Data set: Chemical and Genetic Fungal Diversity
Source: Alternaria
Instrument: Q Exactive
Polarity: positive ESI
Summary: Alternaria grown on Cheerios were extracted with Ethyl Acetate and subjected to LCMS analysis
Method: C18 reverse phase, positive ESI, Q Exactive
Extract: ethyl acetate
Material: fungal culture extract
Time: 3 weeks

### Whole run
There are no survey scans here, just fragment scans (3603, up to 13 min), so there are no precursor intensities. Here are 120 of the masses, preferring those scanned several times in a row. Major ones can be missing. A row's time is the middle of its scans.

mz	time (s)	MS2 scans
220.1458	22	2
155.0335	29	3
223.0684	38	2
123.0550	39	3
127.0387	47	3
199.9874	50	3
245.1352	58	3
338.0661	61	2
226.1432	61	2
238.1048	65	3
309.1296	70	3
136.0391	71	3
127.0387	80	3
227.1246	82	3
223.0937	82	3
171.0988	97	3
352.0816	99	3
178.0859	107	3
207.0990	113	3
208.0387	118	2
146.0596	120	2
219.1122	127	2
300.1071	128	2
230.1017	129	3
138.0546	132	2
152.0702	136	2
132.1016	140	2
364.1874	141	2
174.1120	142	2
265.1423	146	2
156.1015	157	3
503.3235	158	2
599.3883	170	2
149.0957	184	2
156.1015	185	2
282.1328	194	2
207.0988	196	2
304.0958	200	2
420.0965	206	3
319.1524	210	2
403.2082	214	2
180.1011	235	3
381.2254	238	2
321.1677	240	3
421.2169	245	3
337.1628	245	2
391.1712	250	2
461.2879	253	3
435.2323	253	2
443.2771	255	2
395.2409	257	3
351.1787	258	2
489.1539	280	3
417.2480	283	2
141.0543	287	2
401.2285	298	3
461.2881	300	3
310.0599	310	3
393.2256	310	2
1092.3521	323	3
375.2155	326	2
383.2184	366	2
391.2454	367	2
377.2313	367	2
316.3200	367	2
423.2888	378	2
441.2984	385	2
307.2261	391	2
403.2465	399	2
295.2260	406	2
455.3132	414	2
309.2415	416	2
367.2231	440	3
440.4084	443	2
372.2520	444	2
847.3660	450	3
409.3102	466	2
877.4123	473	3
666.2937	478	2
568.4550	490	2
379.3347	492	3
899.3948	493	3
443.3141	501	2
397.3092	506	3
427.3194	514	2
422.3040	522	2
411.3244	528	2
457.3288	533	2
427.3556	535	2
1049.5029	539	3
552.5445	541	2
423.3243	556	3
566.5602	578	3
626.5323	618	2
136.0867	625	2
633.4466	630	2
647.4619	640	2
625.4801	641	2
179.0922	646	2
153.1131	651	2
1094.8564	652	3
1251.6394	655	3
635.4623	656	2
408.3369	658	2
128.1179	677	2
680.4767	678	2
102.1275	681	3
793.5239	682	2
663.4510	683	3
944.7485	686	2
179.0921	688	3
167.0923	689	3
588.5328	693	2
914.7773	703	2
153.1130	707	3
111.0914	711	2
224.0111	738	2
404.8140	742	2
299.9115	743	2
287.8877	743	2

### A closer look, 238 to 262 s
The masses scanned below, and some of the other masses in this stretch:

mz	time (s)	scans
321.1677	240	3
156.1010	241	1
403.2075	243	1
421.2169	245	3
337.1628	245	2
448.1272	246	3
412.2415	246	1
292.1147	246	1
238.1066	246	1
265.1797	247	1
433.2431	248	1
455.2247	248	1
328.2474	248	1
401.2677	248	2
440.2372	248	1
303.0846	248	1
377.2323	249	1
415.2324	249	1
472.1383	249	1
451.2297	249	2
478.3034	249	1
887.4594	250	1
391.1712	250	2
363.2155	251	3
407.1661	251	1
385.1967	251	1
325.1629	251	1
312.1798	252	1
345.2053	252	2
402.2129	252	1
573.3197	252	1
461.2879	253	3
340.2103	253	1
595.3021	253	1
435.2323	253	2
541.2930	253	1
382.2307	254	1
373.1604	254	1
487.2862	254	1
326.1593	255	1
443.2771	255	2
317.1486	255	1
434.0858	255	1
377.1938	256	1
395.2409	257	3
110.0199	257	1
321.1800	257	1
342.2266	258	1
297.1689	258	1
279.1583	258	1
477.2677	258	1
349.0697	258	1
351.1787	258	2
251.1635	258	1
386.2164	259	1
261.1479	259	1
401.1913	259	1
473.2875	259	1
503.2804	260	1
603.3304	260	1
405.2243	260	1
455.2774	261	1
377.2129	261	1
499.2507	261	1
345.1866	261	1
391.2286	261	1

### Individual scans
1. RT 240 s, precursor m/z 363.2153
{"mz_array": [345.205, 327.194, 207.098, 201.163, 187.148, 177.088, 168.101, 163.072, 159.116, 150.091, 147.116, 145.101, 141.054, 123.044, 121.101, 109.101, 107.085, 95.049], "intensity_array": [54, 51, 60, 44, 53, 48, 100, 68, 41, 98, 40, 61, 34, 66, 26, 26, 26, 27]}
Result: C21H31O5+; most likely C21H30O5 as [M+H]+. No structure assigned.
Ranked candidates for C21H30O5 [M+H]+: 6% Talarolutin A, CC1CC(=O)C2=C(O1)OC1(C)CCC3C(C)(C)C(O)CC(=O)C3(C)C1C2 | 4% BCA 8, CC(=CCC=C(C)C1=CCC(C)(O)C1CC1=C(O)C(O)CCC1=O)CO | 90% other
Peaks: m/z 345.205 C21H29O4+ | m/z 327.194 C21H27O3+ | m/z 201.163 C15H21+ | m/z 187.148 C14H19+ | m/z 159.116 C12H15+ | m/z 147.116 C11H15+ | m/z 145.101 C11H13+ | m/z 141.054 C7H9O3+ | m/z 123.044 C7H7O2+ | m/z 109.101 C8H13+ | m/z 107.085 C8H11+ | m/z 95.049 C6H7O+

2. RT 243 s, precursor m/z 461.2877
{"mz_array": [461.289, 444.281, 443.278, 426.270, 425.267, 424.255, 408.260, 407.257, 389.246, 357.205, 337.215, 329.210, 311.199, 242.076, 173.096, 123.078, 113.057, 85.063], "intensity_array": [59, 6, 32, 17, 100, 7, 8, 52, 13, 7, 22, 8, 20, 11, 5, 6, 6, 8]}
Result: C27H41O6+; most likely C27H40O6 as [M+H]+. No structure assigned.
Peaks: m/z 461.289 C27H41O6+ precursor | m/z 443.278 C27H39O5+ | m/z 425.267 C27H37O4+ | m/z 407.257 C27H35O3+ | m/z 389.246 C27H33O2+ | m/z 357.205 C22H29O4+ | m/z 329.210 C21H29O3+ | m/z 311.199 C21H27O2+ | m/z 173.096 C12H13O+

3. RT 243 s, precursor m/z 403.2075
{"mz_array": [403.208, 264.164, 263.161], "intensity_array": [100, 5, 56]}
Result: C21H32NaO6+; most likely C21H32O6 as [M+Na]+. No structure assigned.
Peaks: m/z 403.208 C21H32NaO6+ precursor | m/z 263.161 C14H24NaO3+

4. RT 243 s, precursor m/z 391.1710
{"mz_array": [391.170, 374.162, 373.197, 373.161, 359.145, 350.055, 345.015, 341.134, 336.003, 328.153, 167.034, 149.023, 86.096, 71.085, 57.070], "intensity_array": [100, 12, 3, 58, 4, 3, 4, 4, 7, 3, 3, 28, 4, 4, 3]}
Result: C19H28NaO7+; most likely C19H28O7 as [M+Na]+. No structure assigned.
Peaks: m/z 391.170 C19H28NaO7+ precursor | m/z 373.161 C19H26NaO6+ | m/z 359.145 C18H24NaO6+ | m/z 167.034 C8H7O4+ | m/z 149.023 C8H5O3+ | m/z 71.085 C5H11+ | m/z 57.070 C4H9+

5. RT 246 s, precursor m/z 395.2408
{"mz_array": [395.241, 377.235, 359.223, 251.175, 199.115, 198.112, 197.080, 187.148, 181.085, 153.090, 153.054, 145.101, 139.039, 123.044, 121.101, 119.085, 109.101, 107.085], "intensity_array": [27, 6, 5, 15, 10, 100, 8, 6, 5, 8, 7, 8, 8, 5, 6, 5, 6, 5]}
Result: Ion formula probably C20H36NaO6+. This scan alone may not settle the call. Some main peaks are unassigned, so the spectrum may be mixed.

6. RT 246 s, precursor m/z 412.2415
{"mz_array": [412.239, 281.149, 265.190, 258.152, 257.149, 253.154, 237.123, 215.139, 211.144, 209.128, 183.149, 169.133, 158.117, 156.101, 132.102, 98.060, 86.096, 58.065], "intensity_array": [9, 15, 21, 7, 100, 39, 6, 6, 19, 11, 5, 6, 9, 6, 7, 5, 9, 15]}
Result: Tentative formulas, best first: C20H34N3O6+ 0.64. Top candidate: [M+H]+ of C20H33N3O6. Under C20H34N3O6+: assigned product ions: 281.149 C14H21N2O4+, 265.190 C15H25N2O2+, 257.149 C12H21N2O4+, 253.154 C13H21N2O3+, 237.123 C12H17N2O3+, 215.139 C10H19N2O3+, 211.144 C11H19N2O2+, 209.128 C11H17N2O2+, 183.149 C10H19N2O+, 169.133 C9H17N2O+, 158.117 C8H16NO2+, 156.101 C8H14NO2+, 132.102 C6H14NO2+, 98.060 C5H8NO+, 86.096 C5H12N+, 58.065 C3H8N+. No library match.

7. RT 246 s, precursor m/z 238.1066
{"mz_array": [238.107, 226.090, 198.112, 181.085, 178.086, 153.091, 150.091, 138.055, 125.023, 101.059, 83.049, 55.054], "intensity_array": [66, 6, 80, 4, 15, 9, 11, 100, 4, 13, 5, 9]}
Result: C12H16NO4+; most likely C12H16NO4 as [M]+. No structure assigned.
Ranked candidates for C12H16NO4 [M]+: 12% COC(=O)c1ccc[n+](CCCCC(=O)O)c1 (in silico) | 88% other
Peaks: m/z 238.107 C12H16NO4+ precursor | m/z 181.085 C10H13O3+ | m/z 178.086 C10H12NO2+ | m/z 153.091 C9H13O2+ | m/z 150.091 C9H12NO+ | m/z 138.055 C7H8NO2+ | m/z 125.023 C6H5O3+ | m/z 101.059 C5H9O2+ | m/z 83.049 C5H7O+ | m/z 55.054 C4H7+

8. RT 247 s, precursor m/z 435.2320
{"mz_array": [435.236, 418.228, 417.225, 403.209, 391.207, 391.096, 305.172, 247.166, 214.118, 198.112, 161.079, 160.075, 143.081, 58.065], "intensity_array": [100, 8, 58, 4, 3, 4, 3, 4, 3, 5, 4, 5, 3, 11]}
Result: Ion formula probably C22H36NaO7+.
Peaks: m/z 435.236 C22H36NaO7+ precursor | m/z 417.225 C22H34NaO6+ | m/z 403.209 C21H32NaO6+ | m/z 391.207 C20H32NaO6+ | m/z 305.172 C16H26NaO4+ | m/z 247.166 C14H24NaO2+

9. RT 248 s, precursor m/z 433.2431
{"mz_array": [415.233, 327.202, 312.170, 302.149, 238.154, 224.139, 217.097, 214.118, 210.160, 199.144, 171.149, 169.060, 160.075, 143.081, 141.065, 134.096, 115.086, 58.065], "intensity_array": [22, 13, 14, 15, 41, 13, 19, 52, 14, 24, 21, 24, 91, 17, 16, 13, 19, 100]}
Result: Tentatively CC(C)CC1NC(=O)C(C)N(C)C(=O)CNC(=O)C(C(O)c2ccccc2)N(C)C1=O or a related isomer (C22H32N4O5, [M+H]+). Likely class: Carboxylic acids and derivatives.
Peaks: m/z 415.233 C22H31N4O4+ | m/z 327.202 C15H27N4O4+ | m/z 312.170 C18H22N3O2+ | m/z 302.149 C16H20N3O3+ | m/z 238.154 C12H20N3O2+ | m/z 224.139 C11H18N3O2+ | m/z 217.097 C12H13N2O2+ | m/z 214.118 C9H16N3O3+ | m/z 210.160 C11H20N3O+ | m/z 199.144 C10H19N2O2+ | m/z 171.149 C9H19N2O+ | m/z 169.060 C7H9N2O3+ | m/z 160.075 C10H10NO+ | m/z 143.081 C6H11N2O2+ | m/z 141.065 C6H9N2O2+ | m/z 134.096 C9H12N+ | m/z 115.086 C5H11N2O+ | m/z 58.065 C3H8N+

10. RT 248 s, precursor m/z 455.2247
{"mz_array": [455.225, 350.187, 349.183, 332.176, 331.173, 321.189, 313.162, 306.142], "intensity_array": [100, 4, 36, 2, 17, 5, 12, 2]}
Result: Comes out with scan 9, and together they fit one molecule, C22H32N4O5, as [M+H]+ there and [M+Na]+ here. Tentatively CC(C)CC1NC(=O)C(C)N(C)C(=O)CNC(=O)C(C(O)c2ccccc2)N(C)C1=O or a related isomer (C22H32N4O5, [M+Na]+).
Peaks: m/z 455.225 C22H32N4NaO5+ precursor | m/z 349.183 C15H26N4NaO4+ | m/z 331.173 C15H24N4NaO3+ | m/z 321.189 C14H26N4NaO3+ | m/z 313.162 C15H22N4NaO2+ | m/z 306.142 C13H21N3NaO4+

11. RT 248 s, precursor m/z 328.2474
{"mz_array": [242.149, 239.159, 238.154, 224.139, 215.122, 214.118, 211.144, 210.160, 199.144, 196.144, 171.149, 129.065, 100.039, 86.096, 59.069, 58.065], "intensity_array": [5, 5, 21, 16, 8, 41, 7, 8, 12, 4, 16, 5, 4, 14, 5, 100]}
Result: Ion formula C18H34NO4+; adduct and structure open. This scan alone may not settle the call.

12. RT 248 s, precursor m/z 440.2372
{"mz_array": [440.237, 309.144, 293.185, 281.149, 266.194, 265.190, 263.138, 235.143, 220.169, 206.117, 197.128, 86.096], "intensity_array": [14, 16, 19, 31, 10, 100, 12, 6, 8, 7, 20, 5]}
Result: Tentative formulas, best first: C21H34N3O7+ 0.62. Top candidate: [M+H]+ of C21H33N3O7. Under C21H34N3O7+: fragment formulas: 309.144 C15H21N2O5+, 293.185 C16H25N2O3+, 281.149 C14H21N2O4+, 265.190 C15H25N2O2+, 263.138 C14H19N2O3+, 235.143 C13H19N2O2+, 220.169 C14H22NO+, 206.117 C12H16NO2+, 197.128 C10H17N2O2+, 86.096 C5H12N+. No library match.

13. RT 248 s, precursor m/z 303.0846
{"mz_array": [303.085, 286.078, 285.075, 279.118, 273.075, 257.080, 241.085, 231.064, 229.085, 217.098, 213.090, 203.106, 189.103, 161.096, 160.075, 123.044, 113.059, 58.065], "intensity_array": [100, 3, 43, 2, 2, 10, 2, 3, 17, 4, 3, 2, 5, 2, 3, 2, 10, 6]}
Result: C16H15O6+; most likely C16H14O6 as [M+H]+. No structure assigned.
Peaks: m/z 303.085 C16H15O6+ precursor | m/z 285.075 C16H13O5+ | m/z 273.075 C15H13O5+ | m/z 257.080 C15H13O4+ | m/z 241.085 C15H13O3+ | m/z 231.064 C13H11O4+ | m/z 229.085 C14H13O3+ | m/z 213.090 C14H13O2+ | m/z 203.106 C13H15O2+ | m/z 123.044 C7H7O2+ | m/z 113.059 C6H9O2+

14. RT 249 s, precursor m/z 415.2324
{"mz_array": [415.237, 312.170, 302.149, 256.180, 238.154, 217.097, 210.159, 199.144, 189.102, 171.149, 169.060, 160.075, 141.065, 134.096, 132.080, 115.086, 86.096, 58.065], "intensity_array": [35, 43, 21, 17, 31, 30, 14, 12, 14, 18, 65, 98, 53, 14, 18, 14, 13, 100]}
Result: Appears at about the same time as scan 9, and together they fit one molecule, C22H32N4O5, as [M+H]+ there and [M+H-H2O]+ here. Without that clue: Tentatively Tentoxin, CC(C)CC1NC(=O)C(C)N(C)C(=O)CNC(=O)C(=Cc2ccccc2)N(C)C1=O or a related isomer (C22H30N4O4, [M+H]+). Likely class: Carboxylic acids and derivatives.
Peaks: m/z 415.237 C22H31N4O4+ precursor | m/z 312.170 C18H22N3O2+ | m/z 302.149 C16H20N3O3+ | m/z 256.180 C16H22N3+ | m/z 238.154 C12H20N3O2+ | m/z 217.097 C12H13N2O2+ | m/z 210.159 C11H20N3O+ | m/z 199.144 C10H19N2O2+ | m/z 189.102 C11H13N2O+ | m/z 171.149 C9H19N2O+ | m/z 169.060 C7H9N2O3+ | m/z 160.075 C10H10NO+ | m/z 141.065 C6H9N2O2+ | m/z 134.096 C9H12N+ | m/z 132.080 C9H10N+ | m/z 115.086 C5H11N2O+ | m/z 86.096 C5H12N+ | m/z 58.065 C3H8N+

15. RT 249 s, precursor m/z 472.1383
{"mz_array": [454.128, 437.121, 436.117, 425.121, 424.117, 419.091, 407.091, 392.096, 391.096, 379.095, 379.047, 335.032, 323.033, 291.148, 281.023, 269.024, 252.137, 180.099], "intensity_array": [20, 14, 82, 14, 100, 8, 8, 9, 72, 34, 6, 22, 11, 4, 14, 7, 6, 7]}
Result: Losses from the precursor: H2O to 454.128, 2 H2O to 436.117. Formula: undetermined. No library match.

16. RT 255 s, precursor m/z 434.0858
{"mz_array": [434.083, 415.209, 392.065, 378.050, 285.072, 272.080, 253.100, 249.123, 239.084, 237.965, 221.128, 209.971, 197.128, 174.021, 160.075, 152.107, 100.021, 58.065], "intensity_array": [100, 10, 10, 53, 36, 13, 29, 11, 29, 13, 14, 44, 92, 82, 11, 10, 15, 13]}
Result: By mass alone: 152.107 C9H14NO+, 58.065 C3H8N+. Formula: undetermined. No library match.

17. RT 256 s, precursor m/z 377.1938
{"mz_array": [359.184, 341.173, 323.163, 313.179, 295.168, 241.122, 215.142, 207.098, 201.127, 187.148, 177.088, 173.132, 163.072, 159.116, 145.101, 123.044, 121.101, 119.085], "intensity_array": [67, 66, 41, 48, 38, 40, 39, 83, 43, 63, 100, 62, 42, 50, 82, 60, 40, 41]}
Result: C21H29O6+; most likely C21H28O6 as [M+H]+. No structure assigned. This scan alone may not settle the call.
Ranked candidates for C21H28O6 [M+H]+: 14% CC1CC2=C(CC3C(C)(CCC4(O)C(C)(C)C5OC5C(=O)C34C)O2)C(=O)O1 | 3% CC(=CCCC(C)C1=CCC2(C)OC3=C(CC12)C(=O)C(O)CC3O)C(=O)O (in silico) | 83% other
Peaks: m/z 359.184 C21H27O5+ | m/z 341.173 C21H25O4+ | m/z 323.163 C21H23O3+ | m/z 313.179 C20H25O3+ | m/z 295.168 C20H23O2+ | m/z 241.122 C16H17O2+ | m/z 215.142 C15H19O+ | m/z 201.127 C14H17O+ | m/z 187.148 C14H19+ | m/z 173.132 C13H17+ | m/z 159.116 C12H15+ | m/z 145.101 C11H13+ | m/z 123.044 C7H7O2+ | m/z 119.085 C9H11+

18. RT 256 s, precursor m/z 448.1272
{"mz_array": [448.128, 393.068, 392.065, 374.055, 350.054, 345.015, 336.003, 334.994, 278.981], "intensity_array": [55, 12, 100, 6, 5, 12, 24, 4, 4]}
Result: Reads as metal adduct ion.

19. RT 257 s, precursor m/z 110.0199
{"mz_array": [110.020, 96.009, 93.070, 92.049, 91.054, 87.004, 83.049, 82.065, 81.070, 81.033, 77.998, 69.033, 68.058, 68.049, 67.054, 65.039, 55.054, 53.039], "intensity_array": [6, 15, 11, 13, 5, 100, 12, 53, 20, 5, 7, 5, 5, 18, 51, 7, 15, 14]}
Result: By mass alone: 65.039 C5H5+. Formula: undetermined. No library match.

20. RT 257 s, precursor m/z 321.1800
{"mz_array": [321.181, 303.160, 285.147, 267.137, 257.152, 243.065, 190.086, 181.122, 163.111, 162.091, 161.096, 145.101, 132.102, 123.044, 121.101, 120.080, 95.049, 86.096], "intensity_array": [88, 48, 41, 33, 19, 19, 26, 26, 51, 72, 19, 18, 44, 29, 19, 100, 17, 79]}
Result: C17H25N2O4+; most likely C17H24N2O4 as [M+H]+. No structure assigned.
Peaks: m/z 321.181 C17H25N2O4+ precursor | m/z 190.086 C11H12NO2+ | m/z 181.122 C11H17O2+ | m/z 163.111 C11H15O+ | m/z 162.091 C10H12NO+ | m/z 161.096 C11H13O+ | m/z 145.101 C11H13+ | m/z 132.102 C6H14NO2+ | m/z 123.044 C7H7O2+ | m/z 120.080 C8H10N+ | m/z 95.049 C6H7O+ | m/z 86.096 C5H12N+

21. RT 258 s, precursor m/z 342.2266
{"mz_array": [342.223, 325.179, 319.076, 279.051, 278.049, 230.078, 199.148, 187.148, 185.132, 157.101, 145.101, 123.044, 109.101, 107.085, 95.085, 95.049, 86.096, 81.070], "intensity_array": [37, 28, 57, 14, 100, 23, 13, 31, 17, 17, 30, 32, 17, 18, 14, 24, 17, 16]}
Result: C18H32NO5+; most likely C18H28O5 as [M+NH4]+. No structure assigned. This scan alone may not settle the call.
Peaks: m/z 342.223 C18H32NO5+ precursor | m/z 199.148 C15H19+ | m/z 187.148 C14H19+ | m/z 185.132 C14H17+ | m/z 157.101 C12H13+ | m/z 145.101 C11H13+ | m/z 123.044 C7H7O2+ | m/z 109.101 C8H13+ | m/z 107.085 C8H11+ | m/z 95.085 C7H11+ | m/z 95.049 C6H7O+ | m/z 81.070 C6H9+

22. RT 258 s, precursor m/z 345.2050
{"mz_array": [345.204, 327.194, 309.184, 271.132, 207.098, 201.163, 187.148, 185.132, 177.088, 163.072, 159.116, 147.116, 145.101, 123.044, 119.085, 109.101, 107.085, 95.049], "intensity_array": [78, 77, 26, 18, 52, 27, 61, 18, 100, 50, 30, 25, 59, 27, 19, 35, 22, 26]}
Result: Ion formula C21H29O4+; adduct and structure open.
Peaks: m/z 345.204 C21H29O4+ precursor | m/z 327.194 C21H27O3+ | m/z 309.184 C21H25O2+ | m/z 271.132 C17H19O3+ | m/z 201.163 C15H21+ | m/z 187.148 C14H19+ | m/z 185.132 C14H17+ | m/z 159.116 C12H15+ | m/z 147.116 C11H15+ | m/z 145.101 C11H13+ | m/z 123.044 C7H7O2+ | m/z 119.085 C9H11+ | m/z 109.101 C8H13+ | m/z 107.085 C8H11+ | m/z 95.049 C6H7O+

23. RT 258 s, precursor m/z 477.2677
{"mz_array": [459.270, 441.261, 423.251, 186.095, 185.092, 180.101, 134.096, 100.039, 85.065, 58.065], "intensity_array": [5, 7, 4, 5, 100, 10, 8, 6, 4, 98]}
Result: By mass alone: 134.096 C9H12N+, 100.039 C4H6NO2+, 58.065 C3H8N+. Formula: undetermined. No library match.

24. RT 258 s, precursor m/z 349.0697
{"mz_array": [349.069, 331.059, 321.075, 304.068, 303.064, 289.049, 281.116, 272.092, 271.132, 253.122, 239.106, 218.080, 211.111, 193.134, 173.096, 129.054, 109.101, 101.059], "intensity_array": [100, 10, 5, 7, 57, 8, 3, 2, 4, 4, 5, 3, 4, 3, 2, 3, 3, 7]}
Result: C20H13O6+; most likely C20H12O6 as [M+H]+. No structure assigned.
Ranked candidates for C20H12O6 [M+H]+: 18% O=c1ccc2c3c4c(c(O)cc3c3ccc(O)c1c3-2)C(O)C1OC1C=4O | 4% Daldinone B, O=C1C(O)c2c(O)cc3c(c2C2OC12)-c1ccc(O)c2c(O)ccc-3c12 | 4% Altertoxin III, O=C1c2c(O)ccc3c2C(c2ccc(O)c4c2C3C2OC2C4=O)C2OC12 | 4% O=C1c2c(O)ccc3c2C(C2OC12)C1c2c-3ccc(O)c2C(=O)C2OC21 (in silico) | 70% other
Peaks: m/z 349.069 C20H13O6+ precursor | m/z 331.059 C20H11O5+ | m/z 321.075 C19H13O5+ | m/z 303.064 C19H11O4+

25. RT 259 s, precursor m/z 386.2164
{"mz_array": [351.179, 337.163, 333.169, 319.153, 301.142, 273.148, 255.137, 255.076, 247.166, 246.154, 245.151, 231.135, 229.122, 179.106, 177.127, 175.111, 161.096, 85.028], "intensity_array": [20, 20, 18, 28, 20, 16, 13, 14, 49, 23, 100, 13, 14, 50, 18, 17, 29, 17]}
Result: C19H32NO7+; most likely C19H28O7 as [M+NH4]+. No structure assigned. This scan alone may not settle the call.
Peaks: m/z 351.179 C19H27O6+ | m/z 337.163 C18H25O6+ | m/z 333.169 C19H25O5+ | m/z 319.153 C18H23O5+ | m/z 301.142 C18H21O4+ | m/z 273.148 C17H21O3+ | m/z 255.137 C17H19O2+ | m/z 179.106 C11H15O2+ | m/z 177.127 C12H17O+ | m/z 175.111 C12H15O+ | m/z 161.096 C11H13O+ | m/z 85.028 C4H5O2+

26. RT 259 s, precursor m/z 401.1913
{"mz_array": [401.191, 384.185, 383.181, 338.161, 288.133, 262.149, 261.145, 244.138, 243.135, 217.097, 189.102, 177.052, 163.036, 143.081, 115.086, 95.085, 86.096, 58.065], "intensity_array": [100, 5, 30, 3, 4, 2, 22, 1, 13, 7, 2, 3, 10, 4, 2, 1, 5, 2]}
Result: Losses from the precursor: H2O to 383.181. By mass alone: 143.081 C6H11N2O2+, 115.086 C5H11N2O+, 86.096 C5H12N+, 58.065 C3H8N+. Possible markers: 86.096 (leucine or isoleucine immonium). Tentative formulas, best first: C19H25N6O4+ 0.30. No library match.

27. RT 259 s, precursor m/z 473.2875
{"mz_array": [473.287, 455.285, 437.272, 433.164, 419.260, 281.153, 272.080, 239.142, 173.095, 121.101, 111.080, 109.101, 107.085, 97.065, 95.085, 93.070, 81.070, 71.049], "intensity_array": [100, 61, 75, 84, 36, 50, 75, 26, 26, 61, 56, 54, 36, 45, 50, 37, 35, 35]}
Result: Ion formula C28H41O6+; adduct and structure open. This scan alone may not settle the call.
Peaks: m/z 473.287 C28H41O6+ precursor | m/z 281.153 C19H21O2+ | m/z 239.142 C17H19O+ | m/z 173.095 C12H13O+ | m/z 111.080 C7H11O+ | m/z 109.101 C8H13+ | m/z 107.085 C8H11+ | m/z 97.065 C6H9O+ | m/z 95.085 C7H11+ | m/z 93.070 C7H9+ | m/z 81.070 C6H9+ | m/z 71.049 C4H7O+

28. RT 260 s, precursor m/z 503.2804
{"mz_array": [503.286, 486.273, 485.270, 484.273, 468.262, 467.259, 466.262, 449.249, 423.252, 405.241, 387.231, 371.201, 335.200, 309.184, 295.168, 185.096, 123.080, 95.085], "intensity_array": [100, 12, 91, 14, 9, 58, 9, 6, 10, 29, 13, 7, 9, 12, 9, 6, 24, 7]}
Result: Losses from the precursor: H2O to 485.270, 2 H2O to 467.259. By mass alone: 123.080 C8H11O+, 95.085 C7H11+. Formula: undetermined. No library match.

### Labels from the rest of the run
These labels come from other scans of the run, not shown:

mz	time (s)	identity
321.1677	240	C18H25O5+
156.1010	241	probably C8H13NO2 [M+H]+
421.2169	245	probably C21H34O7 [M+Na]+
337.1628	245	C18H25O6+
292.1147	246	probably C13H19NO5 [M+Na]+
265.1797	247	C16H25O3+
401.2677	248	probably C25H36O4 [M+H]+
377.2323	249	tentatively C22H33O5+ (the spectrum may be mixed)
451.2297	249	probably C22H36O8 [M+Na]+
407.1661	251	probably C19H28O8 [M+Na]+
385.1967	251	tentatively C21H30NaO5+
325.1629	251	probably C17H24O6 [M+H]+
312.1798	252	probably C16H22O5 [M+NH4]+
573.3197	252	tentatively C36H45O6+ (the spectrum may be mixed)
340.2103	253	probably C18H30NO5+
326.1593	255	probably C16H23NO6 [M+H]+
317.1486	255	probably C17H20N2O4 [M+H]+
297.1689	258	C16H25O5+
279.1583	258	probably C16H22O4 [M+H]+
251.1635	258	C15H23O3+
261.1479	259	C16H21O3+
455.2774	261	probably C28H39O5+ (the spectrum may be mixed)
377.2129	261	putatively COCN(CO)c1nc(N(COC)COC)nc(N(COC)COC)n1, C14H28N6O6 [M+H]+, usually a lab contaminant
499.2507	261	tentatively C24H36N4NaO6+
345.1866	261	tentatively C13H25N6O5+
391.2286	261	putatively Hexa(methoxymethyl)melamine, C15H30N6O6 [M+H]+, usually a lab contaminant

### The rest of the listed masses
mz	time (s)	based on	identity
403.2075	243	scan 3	probably C21H32O6 [M+Na]+
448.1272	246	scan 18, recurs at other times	probably a metal adduct ion (perhaps background, or a peak's tail)
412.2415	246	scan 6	unknown
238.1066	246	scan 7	probably C12H16NO4 [M]+
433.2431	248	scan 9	tentatively CC(C)CC1NC(=O)C(C)N(C)C(=O)CNC(=O)C(C(O)c2ccccc2)N(C)C1=O or an isomer, C22H32N4O5 [M+H]+
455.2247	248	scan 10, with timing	probably [M+Na]+ of the molecule that gives 433.2431 (C22H32N4O5)
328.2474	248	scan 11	probably C18H34NO4+
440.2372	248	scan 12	unknown
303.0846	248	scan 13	probably C16H14O6 [M+H]+
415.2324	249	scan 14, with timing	tentatively Tentoxin or an isomer, C22H30N4O4 [M+H]+, though it may just be [M+H-H2O]+ of the molecule that gives 433.2431 (C22H32N4O5)
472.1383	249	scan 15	unknown
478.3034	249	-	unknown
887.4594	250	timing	probably [2M+Na]+ of the molecule that gives 433.2431 (C22H32N4O5)
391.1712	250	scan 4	probably C19H28O7 [M+Na]+
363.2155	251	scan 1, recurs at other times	probably C21H30O5 [M+H]+ (perhaps background, or a peak's tail)
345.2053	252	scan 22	C21H29O4+
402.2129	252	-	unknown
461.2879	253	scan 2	probably C27H40O6 [M+H]+
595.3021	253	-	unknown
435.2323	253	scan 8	tentatively C22H36NaO7+
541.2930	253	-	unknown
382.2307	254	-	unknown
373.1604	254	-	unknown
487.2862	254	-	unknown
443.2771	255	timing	probably [M+H-H2O]+ of the molecule that gives 461.2879 (C27H40O6)
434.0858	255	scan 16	unknown
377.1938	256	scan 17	probably C21H28O6 [M+H]+
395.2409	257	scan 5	tentatively C20H36NaO6+ (the spectrum may be mixed)
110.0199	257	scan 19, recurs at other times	unknown (perhaps background, or a peak's tail)
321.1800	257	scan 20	probably C17H24N2O4 [M+H]+
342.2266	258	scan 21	probably C18H28O5 [M+NH4]+
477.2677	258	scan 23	unknown
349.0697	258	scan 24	probably C20H12O6 [M+H]+
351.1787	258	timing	probably [M+H-H2O]+ of the molecule that gives 386.2164 (C19H28O7)
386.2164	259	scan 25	probably C19H28O7 [M+NH4]+
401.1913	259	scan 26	unknown
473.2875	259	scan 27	probably C28H41O6+
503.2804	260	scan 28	unknown
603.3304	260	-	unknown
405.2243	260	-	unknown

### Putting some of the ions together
- At 248 s, 3 masses probably come from one molecule, tentatively CC(C)CC1NC(=O)C(C)N(C)C(=O)CNC(=O)C(C(O)c2ccccc2)N(C)C1=O or an isomer (C22H32N4O5): 433.2431 [M+H]+, 455.2247 [M+Na]+ and 887.4594 [2M+Na]+.
- At 253 s, 2 masses probably come from one molecule, C27H40O6: 461.2879 [M+H]+ and 443.2771 [M+H-H2O]+.
- At 259 s, 2 masses probably come from one molecule, C19H28O7: 386.2164 [M+NH4]+ and 351.1787 [M+H-H2O]+.